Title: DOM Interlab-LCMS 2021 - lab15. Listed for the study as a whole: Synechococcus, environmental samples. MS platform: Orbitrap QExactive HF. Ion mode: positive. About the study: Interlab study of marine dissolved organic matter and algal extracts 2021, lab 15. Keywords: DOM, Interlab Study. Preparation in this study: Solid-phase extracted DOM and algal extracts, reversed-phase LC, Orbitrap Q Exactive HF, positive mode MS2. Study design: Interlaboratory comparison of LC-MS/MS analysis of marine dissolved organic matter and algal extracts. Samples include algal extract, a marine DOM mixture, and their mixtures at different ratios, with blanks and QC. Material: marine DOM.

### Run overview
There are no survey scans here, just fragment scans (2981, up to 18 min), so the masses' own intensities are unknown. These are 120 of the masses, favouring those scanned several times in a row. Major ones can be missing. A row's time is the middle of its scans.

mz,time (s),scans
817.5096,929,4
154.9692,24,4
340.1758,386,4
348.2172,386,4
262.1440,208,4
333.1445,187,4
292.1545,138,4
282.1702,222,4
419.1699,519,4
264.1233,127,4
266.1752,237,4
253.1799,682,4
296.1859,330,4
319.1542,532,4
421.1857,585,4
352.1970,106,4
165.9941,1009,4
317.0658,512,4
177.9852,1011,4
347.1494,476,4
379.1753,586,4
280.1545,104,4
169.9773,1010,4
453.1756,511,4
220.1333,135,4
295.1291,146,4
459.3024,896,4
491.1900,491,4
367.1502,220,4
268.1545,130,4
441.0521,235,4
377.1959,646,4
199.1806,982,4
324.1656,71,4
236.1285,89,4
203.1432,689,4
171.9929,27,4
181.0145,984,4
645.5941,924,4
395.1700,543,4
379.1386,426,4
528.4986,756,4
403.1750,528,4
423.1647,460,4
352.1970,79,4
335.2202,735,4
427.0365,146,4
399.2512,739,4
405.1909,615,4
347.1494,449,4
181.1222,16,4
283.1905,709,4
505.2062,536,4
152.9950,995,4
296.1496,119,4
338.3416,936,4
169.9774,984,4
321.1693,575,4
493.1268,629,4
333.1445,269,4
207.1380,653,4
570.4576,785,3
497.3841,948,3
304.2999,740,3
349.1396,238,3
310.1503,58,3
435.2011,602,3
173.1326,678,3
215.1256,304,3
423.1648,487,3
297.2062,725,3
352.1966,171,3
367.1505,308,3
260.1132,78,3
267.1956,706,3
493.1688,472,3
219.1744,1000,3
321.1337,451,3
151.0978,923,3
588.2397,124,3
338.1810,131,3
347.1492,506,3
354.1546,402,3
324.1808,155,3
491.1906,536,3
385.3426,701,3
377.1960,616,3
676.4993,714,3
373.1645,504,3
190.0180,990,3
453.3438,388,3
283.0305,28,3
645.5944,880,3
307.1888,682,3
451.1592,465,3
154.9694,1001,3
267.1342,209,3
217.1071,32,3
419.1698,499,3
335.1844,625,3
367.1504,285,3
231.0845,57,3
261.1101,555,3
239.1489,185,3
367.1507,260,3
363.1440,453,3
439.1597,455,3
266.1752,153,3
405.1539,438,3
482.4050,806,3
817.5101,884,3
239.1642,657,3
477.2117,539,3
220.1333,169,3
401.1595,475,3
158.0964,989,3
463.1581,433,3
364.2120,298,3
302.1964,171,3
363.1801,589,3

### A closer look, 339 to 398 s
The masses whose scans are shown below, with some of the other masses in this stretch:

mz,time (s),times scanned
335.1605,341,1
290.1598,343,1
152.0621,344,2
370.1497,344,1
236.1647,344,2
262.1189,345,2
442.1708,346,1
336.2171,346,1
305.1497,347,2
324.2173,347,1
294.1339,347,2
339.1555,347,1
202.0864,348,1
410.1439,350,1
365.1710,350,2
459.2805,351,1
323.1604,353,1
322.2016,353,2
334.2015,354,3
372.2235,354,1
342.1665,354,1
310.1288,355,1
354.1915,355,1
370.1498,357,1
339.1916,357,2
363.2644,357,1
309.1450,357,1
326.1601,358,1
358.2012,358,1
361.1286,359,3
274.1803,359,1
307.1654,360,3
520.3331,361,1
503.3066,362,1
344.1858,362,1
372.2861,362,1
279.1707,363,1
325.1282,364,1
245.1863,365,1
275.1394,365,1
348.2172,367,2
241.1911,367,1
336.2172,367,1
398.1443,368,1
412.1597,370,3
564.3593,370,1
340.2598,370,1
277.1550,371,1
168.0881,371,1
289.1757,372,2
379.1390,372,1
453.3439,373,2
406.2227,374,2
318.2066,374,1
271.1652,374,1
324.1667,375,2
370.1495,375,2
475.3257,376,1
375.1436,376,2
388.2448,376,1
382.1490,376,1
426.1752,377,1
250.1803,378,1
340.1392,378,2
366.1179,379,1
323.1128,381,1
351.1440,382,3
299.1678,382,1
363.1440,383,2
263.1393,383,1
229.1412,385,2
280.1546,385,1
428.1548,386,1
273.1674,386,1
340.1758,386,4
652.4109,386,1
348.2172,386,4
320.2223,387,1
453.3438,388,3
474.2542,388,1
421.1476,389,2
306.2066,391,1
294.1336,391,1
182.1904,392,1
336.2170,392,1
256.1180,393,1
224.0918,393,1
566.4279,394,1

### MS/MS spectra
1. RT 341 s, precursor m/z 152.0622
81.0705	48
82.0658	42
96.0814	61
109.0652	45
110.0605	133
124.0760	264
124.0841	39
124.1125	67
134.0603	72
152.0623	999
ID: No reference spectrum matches. Formula: undetermined.

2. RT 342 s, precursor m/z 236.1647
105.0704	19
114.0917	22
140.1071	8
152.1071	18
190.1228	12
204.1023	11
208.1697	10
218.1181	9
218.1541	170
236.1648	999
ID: Ion formula C14H22NO2+; adduct and structure open. Estimated probability 1.00.
Assigned peaks:
105.0704 C8H9+ (C6H13NO2 lost)
114.0917 C6H12NO+ (C8H10O lost)
140.1071 C8H14NO+ (C6H8O lost)
152.1071 C9H14NO+ (C5H8O lost)
190.1228 C12H16NO+ (C2H6O lost)
208.1697 C13H22NO+ (CO lost)
218.1541 C14H20NO+ (H2O lost)
236.1648 precursor

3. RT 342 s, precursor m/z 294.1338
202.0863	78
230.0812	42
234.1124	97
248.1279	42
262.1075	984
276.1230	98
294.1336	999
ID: Ion formula C15H20NO5+; adduct and structure open. Estimated probability 1.00.
Assigned peaks:
202.0863 C12H12NO2+ (C3H8O3 lost)
230.0812 C13H12NO3+
234.1124 C13H16NO3+ (C2H4O2 lost)
262.1075 C14H16NO4+ (CH4O lost)
276.1230 C15H18NO4+ (H2O lost)
294.1336 precursor

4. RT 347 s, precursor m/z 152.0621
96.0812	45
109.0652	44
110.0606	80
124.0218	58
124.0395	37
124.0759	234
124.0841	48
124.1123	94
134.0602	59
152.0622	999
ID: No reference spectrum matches. Formula: undetermined.

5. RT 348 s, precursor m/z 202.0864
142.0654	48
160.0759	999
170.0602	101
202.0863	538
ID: Ion formula C12H12NO2+; adduct and structure open. Estimated probability 1.00.
Assigned peaks:
142.0654 C10H8N+ (C2H4O2 lost)
160.0759 C10H10NO+ (C2H2O lost)
170.0602 C11H8NO+ (CH4O lost)
202.0863 precursor

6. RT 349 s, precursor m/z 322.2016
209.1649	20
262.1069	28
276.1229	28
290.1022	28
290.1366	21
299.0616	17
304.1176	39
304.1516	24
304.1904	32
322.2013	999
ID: Best ion formula, uncertain: C18H28NO4+. The call may need more than this one scan.

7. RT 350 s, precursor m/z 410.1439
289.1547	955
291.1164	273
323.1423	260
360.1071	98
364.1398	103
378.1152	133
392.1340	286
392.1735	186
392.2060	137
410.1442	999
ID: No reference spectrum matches. Formula: undetermined. Losses from the precursor: H2O to 392.1340, CH2O2 to 364.1398.

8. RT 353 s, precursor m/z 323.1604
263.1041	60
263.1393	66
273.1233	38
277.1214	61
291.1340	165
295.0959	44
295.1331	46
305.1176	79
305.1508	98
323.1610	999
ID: Ion formula C16H23N2O5+; adduct and structure open. Estimated probability 0.99.
Assigned peaks:
263.1041 C13H15N2O4+ (C3H8O lost)
263.1393 C14H19N2O3+ (C2H4O2 lost)
273.1233 C15H17N2O3+
291.1340 C15H19N2O4+ (CH4O lost)
305.1508 C16H21N2O4+ (H2O lost)
323.1610 precursor

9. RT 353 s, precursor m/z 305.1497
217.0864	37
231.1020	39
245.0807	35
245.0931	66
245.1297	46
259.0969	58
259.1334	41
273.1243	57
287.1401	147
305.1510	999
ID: Best ion formula, uncertain: C16H21N2O4+. Estimated probability 0.72.
Assigned peaks:
217.0864 C13H13O3+ (C3H8N2O lost)
231.1020 C14H15O3+ (C2H6N2O lost)
245.0807 C14H13O4+ (C2H8N2 lost)
245.0931 C13H13N2O3+ (C3H8O lost)
245.1297 C14H17N2O2+ (C2H4O2 lost)
259.0969 C15H15O4+ (CH6N2 lost)
273.1243 C15H17N2O3+ (CH4O lost)
287.1401 C16H19N2O3+ (H2O lost)
305.1510 precursor

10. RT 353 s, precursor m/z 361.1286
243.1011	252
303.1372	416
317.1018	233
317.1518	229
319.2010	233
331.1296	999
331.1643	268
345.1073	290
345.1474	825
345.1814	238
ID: Ion formula C19H21O7+; adduct and structure open.

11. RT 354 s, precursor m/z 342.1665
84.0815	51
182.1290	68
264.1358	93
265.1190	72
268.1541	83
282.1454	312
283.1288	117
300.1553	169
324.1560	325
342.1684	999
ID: Best ion formula, uncertain: C15H24N3O6+. Estimated probability 0.56.
Assigned peaks:
84.0815 C5H10N+
182.1290 C9H16N3O+ (C6H8O5 lost)
264.1358 C13H18N3O3+ (C2H6O3 lost)
265.1190 C13H17N2O4+ (C2H7NO2 lost)
282.1454 C13H20N3O4+ (C2H4O2 lost)
283.1288 C13H19N2O5+ (C2H5NO lost)
300.1553 C13H22N3O5+ (C2H2O lost)
324.1560 C15H22N3O5+ (H2O lost)
342.1684 precursor

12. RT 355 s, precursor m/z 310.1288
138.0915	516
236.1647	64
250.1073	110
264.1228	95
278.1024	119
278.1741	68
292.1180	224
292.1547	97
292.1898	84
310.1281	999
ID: Ion formula C15H20NO6+; adduct and structure open. Estimated probability 1.00.
Assigned peaks:
138.0915 C8H12NO+ (C7H8O5 lost)
250.1073 C13H16NO4+ (C2H4O2 lost)
278.1024 C14H16NO5+ (CH4O lost)
292.1180 C15H18NO5+ (H2O lost)
310.1281 precursor

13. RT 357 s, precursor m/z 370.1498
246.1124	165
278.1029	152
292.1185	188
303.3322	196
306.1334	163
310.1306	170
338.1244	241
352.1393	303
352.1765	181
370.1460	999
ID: Best ion formula, uncertain: C17H24NO8+. This scan alone may not settle the call. Estimated probability 0.83.
Assigned peaks:
246.1124 C14H16NO3+ (C3H8O5 lost)
278.1029 C14H16NO5+ (C3H8O3 lost)
292.1185 C15H18NO5+ (C2H6O3 lost)
306.1334 C16H20NO5+ (CH2O2 + H2O lost)
310.1306 C15H20NO6+ (C2H4O2 lost)
338.1244 C16H20NO7+ (CH4O lost)
352.1393 C17H22NO7+ (H2O lost)

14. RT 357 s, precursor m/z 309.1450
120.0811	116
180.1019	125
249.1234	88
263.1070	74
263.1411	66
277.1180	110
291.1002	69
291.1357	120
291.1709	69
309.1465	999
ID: Likely formula C15H20N2O5 ([M+H]+, ion C15H21N2O5+). Estimated probability 0.71.
Possible structures for C15H20N2O5 [M+H]+ (probability):
19% COC(=O)CC(N)C(=O)NC(Cc1ccccc1)C(=O)OC
3% COC(=O)C(Cc1ccccc1)NC(=O)C(N)C(C)C(=O)O
3% COC(=O)C(Cc1ccccc1)NC(=O)CCC(N)C(=O)O (in silico)
75% something else
Assigned peaks:
120.0811 C8H10N+ (C7H11NO5 lost)
180.1019 C10H14NO2+ (C5H7NO3 lost)
249.1234 C13H17N2O3+ (C2H4O2 lost)
263.1411 C14H19N2O3+ (CH2O2 lost)
291.1357 C15H19N2O4+ (H2O lost)
309.1465 precursor

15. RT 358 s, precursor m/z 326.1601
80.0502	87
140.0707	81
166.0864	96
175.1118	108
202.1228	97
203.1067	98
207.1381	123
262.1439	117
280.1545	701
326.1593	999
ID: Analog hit: 3-Pyrrolidineacetic acid, 2-carboxy-4-[(1Z,3E,5R)-5-carboxy-1-methyl-1,3-hexadien-1-yl]-, (2S,3S,4S)- | CC(=CC=CC(C)C(=O)O)C1CNC(C(=O)O)C1CC(=O)O | [M+H]+ | delta +14.0157 | +CH2. (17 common, 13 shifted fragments) Formula C16H23NO6, [M+H]+. Reads as one more CH2 (methylated form or homolog). Treat the relationship as a lead only.
Assigned peaks:
80.0502 C5H6N+
140.0707 C7H10NO2+ (C9H14O4 lost)
166.0864 C9H12NO2+ (C7H12O4 lost)
175.1118 C12H15O+ (C4H9NO5 lost)
202.1228 C13H16NO+ (C3H8O5 lost)
203.1067 C13H15O2+ (C3H9NO4 lost)
207.1381 C13H19O2+ (C3H5NO4 lost)
262.1439 C15H20NO3+ (CH2O2 + H2O lost)
280.1545 C15H22NO4+ (CH2O2 lost)
326.1593 precursor

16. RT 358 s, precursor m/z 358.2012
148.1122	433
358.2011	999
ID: Ion formula C21H28NO4+; adduct and structure open. Estimated probability 0.99.
Assigned peaks:
148.1122 C10H14N+
358.2011 precursor

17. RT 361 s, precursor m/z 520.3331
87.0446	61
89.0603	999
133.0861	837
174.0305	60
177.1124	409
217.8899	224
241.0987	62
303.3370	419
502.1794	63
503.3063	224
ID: undecaethylene glycol, OCCOCCOCCOCCOCCOCCOCCOCCOCCOCCOCCO; C22H46O12, [M+NH4]+. No standard was run. Estimated probability 0.92. Likely class: Organooxygen compounds.
Possible structures for C22H46O12 [M+NH4]+ (probability):
92% undecaethylene glycol, OCCOCCOCCOCCOCCOCCOCCOCCOCCOCCOCCO
8% something else
Assigned peaks:
87.0446 C4H7O2+
89.0603 C4H9O2+
133.0861 C6H13O3+
177.1124 C8H17O4+
503.3063 C22H47O12+ (NH3 lost)

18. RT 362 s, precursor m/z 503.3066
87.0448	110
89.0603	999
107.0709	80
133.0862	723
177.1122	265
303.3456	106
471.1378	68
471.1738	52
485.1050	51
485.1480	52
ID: Elutes with scan 17, and the two masses fit one molecule, C22H46O12, as [M+NH4]+ there and [M+H]+ here. Formula C22H46O12, ion [M+H]+. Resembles undecaethylene glycol (OCCOCCOCCOCCOCCOCCOCCOCCOCCOCCOCCO) but not peak for peak; possibly an isomer.
Assigned peaks:
87.0448 C4H7O2+
89.0603 C4H9O2+
107.0709 C4H11O3+
133.0862 C6H13O3+
177.1122 C8H17O4+

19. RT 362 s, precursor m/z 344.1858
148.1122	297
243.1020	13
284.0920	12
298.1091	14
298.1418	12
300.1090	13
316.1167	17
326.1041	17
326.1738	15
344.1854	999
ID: Ion formula C20H26NO4+; adduct and structure open. Estimated probability 0.98.
Assigned peaks:
148.1122 C10H14N+ (C10H12O4 lost)
243.1020 C15H15O3+ (C5H11NO lost)
344.1854 precursor

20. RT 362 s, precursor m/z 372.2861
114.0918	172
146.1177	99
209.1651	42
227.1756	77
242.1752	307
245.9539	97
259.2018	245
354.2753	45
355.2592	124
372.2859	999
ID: Likely formula C19H37N3O4 ([M+H]+, ion C19H38N3O4+). Estimated probability 0.97.
Possible structures for C19H37N3O4 [M+H]+ (probability):
21% COC(=O)CCCCCNC(=O)CCCCCNC(=O)CCCCCN (in silico)
79% something else
Assigned peaks:
114.0918 C6H12NO+
146.1177 C7H16NO2+
209.1651 C12H21N2O+ (C7H17NO3 lost)
227.1756 C12H23N2O2+ (C7H15NO2 lost)
242.1752 C13H24NO3+ (C6H14N2O lost)
259.2018 C13H27N2O3+ (C6H11NO lost)
354.2753 C19H36N3O3+ (H2O lost)
355.2592 C19H35N2O4+ (NH3 lost)
372.2859 precursor

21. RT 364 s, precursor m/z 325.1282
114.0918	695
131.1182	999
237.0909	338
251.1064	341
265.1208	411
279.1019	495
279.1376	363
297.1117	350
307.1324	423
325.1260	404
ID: Best ion formula, uncertain: C16H21O7+. Another ion of the same compound would help confirm this.

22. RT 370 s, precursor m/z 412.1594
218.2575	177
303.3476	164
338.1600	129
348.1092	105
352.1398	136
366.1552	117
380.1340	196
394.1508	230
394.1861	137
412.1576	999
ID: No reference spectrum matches. Formula: undetermined. Losses from the precursor: H2O to 394.1508, CH4O to 380.1340, C2H4O2 to 352.1398, C2H2O3 to 338.1600.

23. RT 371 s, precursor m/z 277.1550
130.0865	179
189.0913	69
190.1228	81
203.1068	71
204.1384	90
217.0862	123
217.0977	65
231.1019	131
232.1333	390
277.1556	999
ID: Ion formula C15H21N2O3+; adduct and structure open. Estimated probability 0.91.
Assigned peaks:
130.0865 C6H12NO2+ (C9H9NO lost)
189.0913 C12H13O2+ (C3H8N2O lost)
190.1228 C12H16NO+ (C3H5NO2 lost)
203.1068 C13H15O2+ (C2H6N2O lost)
204.1384 C13H18NO+ (C2H3NO2 lost)
217.0862 C13H13O3+ (C2H8N2 lost)
217.0977 C12H13N2O2+ (C3H8O lost)
231.1019 C14H15O3+ (CH6N2 lost)
232.1333 C14H18NO2+ (CH3NO lost)
277.1556 precursor

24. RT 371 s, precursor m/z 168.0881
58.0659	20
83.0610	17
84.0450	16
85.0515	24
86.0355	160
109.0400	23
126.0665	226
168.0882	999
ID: Likely formula C6H9N5O ([M+H]+, ion C6H10N5O+). Estimated probability 0.97. Likely class: Triazines.
Possible structures for C6H9N5O [M+H]+ (probability):
43% n-cyclopropylammeline, Nc1nc(O)nc(NC2CC2)n1
6% 6-amino-4-(prop-2-enylamino)-1H-1,3,5-triazin-2-one, C=CCNc1nc(N)[nH]c(=O)n1
51% something else
Assigned peaks:
58.0659 C3H8N+ (C3H2N4O lost)
83.0610 C4H7N2+ (C2H3N3O lost)
84.0450 C4H6NO+ (C2H4N4 lost)
109.0400 C5H5N2O+ (CH5N3 lost)
126.0665 C5H8N3O+ (CH2N2 lost)
168.0882 precursor

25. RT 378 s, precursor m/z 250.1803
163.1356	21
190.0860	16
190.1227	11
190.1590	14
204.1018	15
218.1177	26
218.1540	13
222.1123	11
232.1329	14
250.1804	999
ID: Best ion formula, uncertain: C15H24NO2+.

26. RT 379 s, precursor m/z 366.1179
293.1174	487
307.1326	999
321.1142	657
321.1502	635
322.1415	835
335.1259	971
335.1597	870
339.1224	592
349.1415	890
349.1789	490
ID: Probably not a sample metabolite as such: calcium adduct ion, CaC17H26O4S+. Estimated probability 0.60.

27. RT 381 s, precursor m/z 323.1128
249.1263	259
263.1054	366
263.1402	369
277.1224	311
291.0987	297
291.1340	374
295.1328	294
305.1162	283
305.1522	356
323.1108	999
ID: Best ion formula, uncertain: C16H19O7+.

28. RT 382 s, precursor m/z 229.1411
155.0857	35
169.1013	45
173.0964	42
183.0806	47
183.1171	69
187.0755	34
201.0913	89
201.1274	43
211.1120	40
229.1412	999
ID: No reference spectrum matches. Formula: undetermined.

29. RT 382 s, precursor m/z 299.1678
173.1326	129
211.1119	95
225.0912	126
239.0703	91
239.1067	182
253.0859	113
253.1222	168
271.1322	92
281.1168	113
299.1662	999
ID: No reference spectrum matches. Formula: undetermined.

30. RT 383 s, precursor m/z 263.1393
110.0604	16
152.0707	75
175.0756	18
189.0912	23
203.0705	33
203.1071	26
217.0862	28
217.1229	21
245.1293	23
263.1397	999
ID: Best ion formula, uncertain: C14H19N2O3+. The call may need more than this one scan. Estimated probability 0.66.
Assigned peaks:
110.0604 C6H8NO+ (C8H11NO2 lost)
152.0707 C8H10NO2+ (C6H9NO lost)
175.0756 C11H11O2+ (C3H8N2O lost)
189.0912 C12H13O2+ (C2H6N2O lost)
203.0705 C12H11O3+ (C2H8N2 lost)
203.1071 C13H15O2+ (CH4N2O lost)
217.0862 C13H13O3+ (CH6N2 lost)
245.1293 C14H17N2O2+ (H2O lost)
263.1397 precursor

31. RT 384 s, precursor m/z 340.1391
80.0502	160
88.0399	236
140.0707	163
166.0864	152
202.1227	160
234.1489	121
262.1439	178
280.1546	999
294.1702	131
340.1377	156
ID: Ion formula C16H22NO7+; adduct and structure open. Estimated probability 0.99.
Assigned peaks:
80.0502 C5H6N+
88.0399 C3H6NO2+
140.0707 C7H10NO2+
166.0864 C9H12NO2+ (C7H10O5 lost)
202.1227 C13H16NO+ (C3H6O6 lost)
234.1489 C14H20NO2+ (C2H2O5 lost)
262.1439 C15H20NO3+ (CH2O4 lost)
340.1377 precursor

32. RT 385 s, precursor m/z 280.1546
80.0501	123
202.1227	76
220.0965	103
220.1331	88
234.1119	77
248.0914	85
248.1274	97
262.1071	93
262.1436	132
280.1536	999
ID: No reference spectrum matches. Formula: undetermined. Losses from the precursor: C2H4O2 to 220.1331. Small ions: 80.0501 C5H6N+.

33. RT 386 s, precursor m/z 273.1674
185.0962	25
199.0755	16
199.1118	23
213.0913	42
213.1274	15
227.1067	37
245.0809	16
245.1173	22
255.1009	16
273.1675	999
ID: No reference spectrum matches. Formula: undetermined.

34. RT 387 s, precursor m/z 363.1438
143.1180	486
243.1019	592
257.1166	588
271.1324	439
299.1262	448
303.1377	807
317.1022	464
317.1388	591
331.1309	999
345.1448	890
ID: Ion formula C19H23O7+; adduct and structure open. This scan alone may not settle the call.

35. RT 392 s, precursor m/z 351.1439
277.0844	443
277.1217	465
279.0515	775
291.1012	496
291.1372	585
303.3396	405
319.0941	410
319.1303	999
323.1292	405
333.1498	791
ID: Ion formula C18H23O7+; adduct and structure open. This scan alone may not settle the call.

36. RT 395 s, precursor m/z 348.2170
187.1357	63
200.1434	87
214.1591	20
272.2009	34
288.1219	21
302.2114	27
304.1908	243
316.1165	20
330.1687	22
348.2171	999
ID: Ion formula C20H30NO4+; adduct and structure open. Estimated probability 0.99.
Assigned peaks:
187.1357 C13H17N+•
200.1434 C14H18N+ (C6H12O4 lost)
214.1591 C15H20N+ (C5H10O4 lost)
272.2009 C18H26NO+ (C2H4O3 lost)
302.2114 C19H28NO2+ (CH2O2 lost)
304.1908 C18H26NO3+ (C2H4O lost)
348.2171 precursor

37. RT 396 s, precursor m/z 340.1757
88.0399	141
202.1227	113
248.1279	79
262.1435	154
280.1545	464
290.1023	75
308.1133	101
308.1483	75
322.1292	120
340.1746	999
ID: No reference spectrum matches. Formula: undetermined. Losses from the precursor: C2H4O2 to 280.1545. Small ions: 88.0399 C3H6NO2+.

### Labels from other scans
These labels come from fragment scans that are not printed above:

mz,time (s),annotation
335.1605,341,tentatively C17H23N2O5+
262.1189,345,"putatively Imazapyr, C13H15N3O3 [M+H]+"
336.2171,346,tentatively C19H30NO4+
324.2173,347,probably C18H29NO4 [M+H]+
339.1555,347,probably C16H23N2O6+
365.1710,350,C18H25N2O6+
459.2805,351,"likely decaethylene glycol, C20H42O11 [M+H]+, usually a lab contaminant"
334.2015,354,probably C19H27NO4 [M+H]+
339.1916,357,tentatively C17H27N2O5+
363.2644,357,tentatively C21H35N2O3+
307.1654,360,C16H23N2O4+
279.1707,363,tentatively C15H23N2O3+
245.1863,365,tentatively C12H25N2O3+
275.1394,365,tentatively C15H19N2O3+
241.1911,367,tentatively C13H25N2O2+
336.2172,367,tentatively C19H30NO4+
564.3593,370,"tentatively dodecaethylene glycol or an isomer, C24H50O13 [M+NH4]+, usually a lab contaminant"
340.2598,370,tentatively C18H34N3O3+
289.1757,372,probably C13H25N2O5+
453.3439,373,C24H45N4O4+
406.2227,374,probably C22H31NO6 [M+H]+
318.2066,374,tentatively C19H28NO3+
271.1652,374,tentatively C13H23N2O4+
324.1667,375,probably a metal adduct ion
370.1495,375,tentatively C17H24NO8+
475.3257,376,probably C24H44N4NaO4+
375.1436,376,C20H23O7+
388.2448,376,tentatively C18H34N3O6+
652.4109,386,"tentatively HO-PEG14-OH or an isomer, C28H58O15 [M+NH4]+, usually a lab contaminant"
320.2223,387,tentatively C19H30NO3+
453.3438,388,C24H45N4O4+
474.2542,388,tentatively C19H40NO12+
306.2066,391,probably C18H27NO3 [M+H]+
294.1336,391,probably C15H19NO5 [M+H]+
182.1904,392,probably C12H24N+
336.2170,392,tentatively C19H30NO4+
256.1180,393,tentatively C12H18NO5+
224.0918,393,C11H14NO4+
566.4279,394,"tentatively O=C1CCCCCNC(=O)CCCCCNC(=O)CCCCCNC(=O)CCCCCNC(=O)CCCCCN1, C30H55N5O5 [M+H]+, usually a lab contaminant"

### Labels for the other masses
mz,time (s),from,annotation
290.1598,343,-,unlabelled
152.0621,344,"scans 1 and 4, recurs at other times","unlabelled (perhaps background, or a peak's tail)"
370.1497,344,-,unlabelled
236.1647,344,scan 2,C14H22NO2+
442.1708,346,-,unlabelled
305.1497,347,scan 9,tentatively C16H21N2O4+
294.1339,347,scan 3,C15H20NO5+
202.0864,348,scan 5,C12H12NO2+
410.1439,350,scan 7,unlabelled
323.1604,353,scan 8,C16H23N2O5+
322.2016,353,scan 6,tentatively C18H28NO4+
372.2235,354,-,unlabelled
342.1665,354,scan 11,tentatively C15H24N3O6+
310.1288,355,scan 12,C15H20NO6+
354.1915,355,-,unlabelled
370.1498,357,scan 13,tentatively C17H24NO8+
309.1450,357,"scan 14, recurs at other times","probably C15H20N2O5 [M+H]+ (perhaps background, or a peak's tail)"
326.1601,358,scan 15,probably C16H23NO6 [M+H]+
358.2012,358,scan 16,C21H28NO4+
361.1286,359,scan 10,probably C19H21O7+
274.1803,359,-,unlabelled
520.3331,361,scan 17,"undecaethylene glycol, C22H46O12 [M+NH4]+, usually a lab contaminant"
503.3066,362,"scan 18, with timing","probably [M+H]+ of the molecule that gives 520.3331 (undecaethylene glycol), usually a lab contaminant"
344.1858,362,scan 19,C20H26NO4+
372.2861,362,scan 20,probably C19H37N3O4 [M+H]+
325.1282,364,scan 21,tentatively C16H21O7+
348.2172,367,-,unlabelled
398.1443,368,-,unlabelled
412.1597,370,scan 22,unlabelled
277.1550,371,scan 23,C15H21N2O3+
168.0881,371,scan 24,probably C6H9N5O [M+H]+
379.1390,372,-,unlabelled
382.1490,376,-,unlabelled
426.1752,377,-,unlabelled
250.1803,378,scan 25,tentatively C15H24NO2+
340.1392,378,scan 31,C16H22NO7+
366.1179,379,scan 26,probably a calcium adduct ion
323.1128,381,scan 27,tentatively C16H19O7+
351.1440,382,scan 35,probably C18H23O7+
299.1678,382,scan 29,unlabelled
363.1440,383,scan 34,probably C19H23O7+
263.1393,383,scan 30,tentatively C14H19N2O3+
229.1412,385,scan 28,unlabelled
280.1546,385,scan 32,unlabelled
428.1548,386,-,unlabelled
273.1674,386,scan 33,unlabelled
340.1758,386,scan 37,unlabelled
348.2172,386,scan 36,C20H30NO4+
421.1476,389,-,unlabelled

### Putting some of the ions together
- At 361 s, 2 masses probably come from one molecule, undecaethylene glycol (C22H46O12), usually a lab contaminant: 520.3331 [M+NH4]+ and 503.3066 [M+H]+.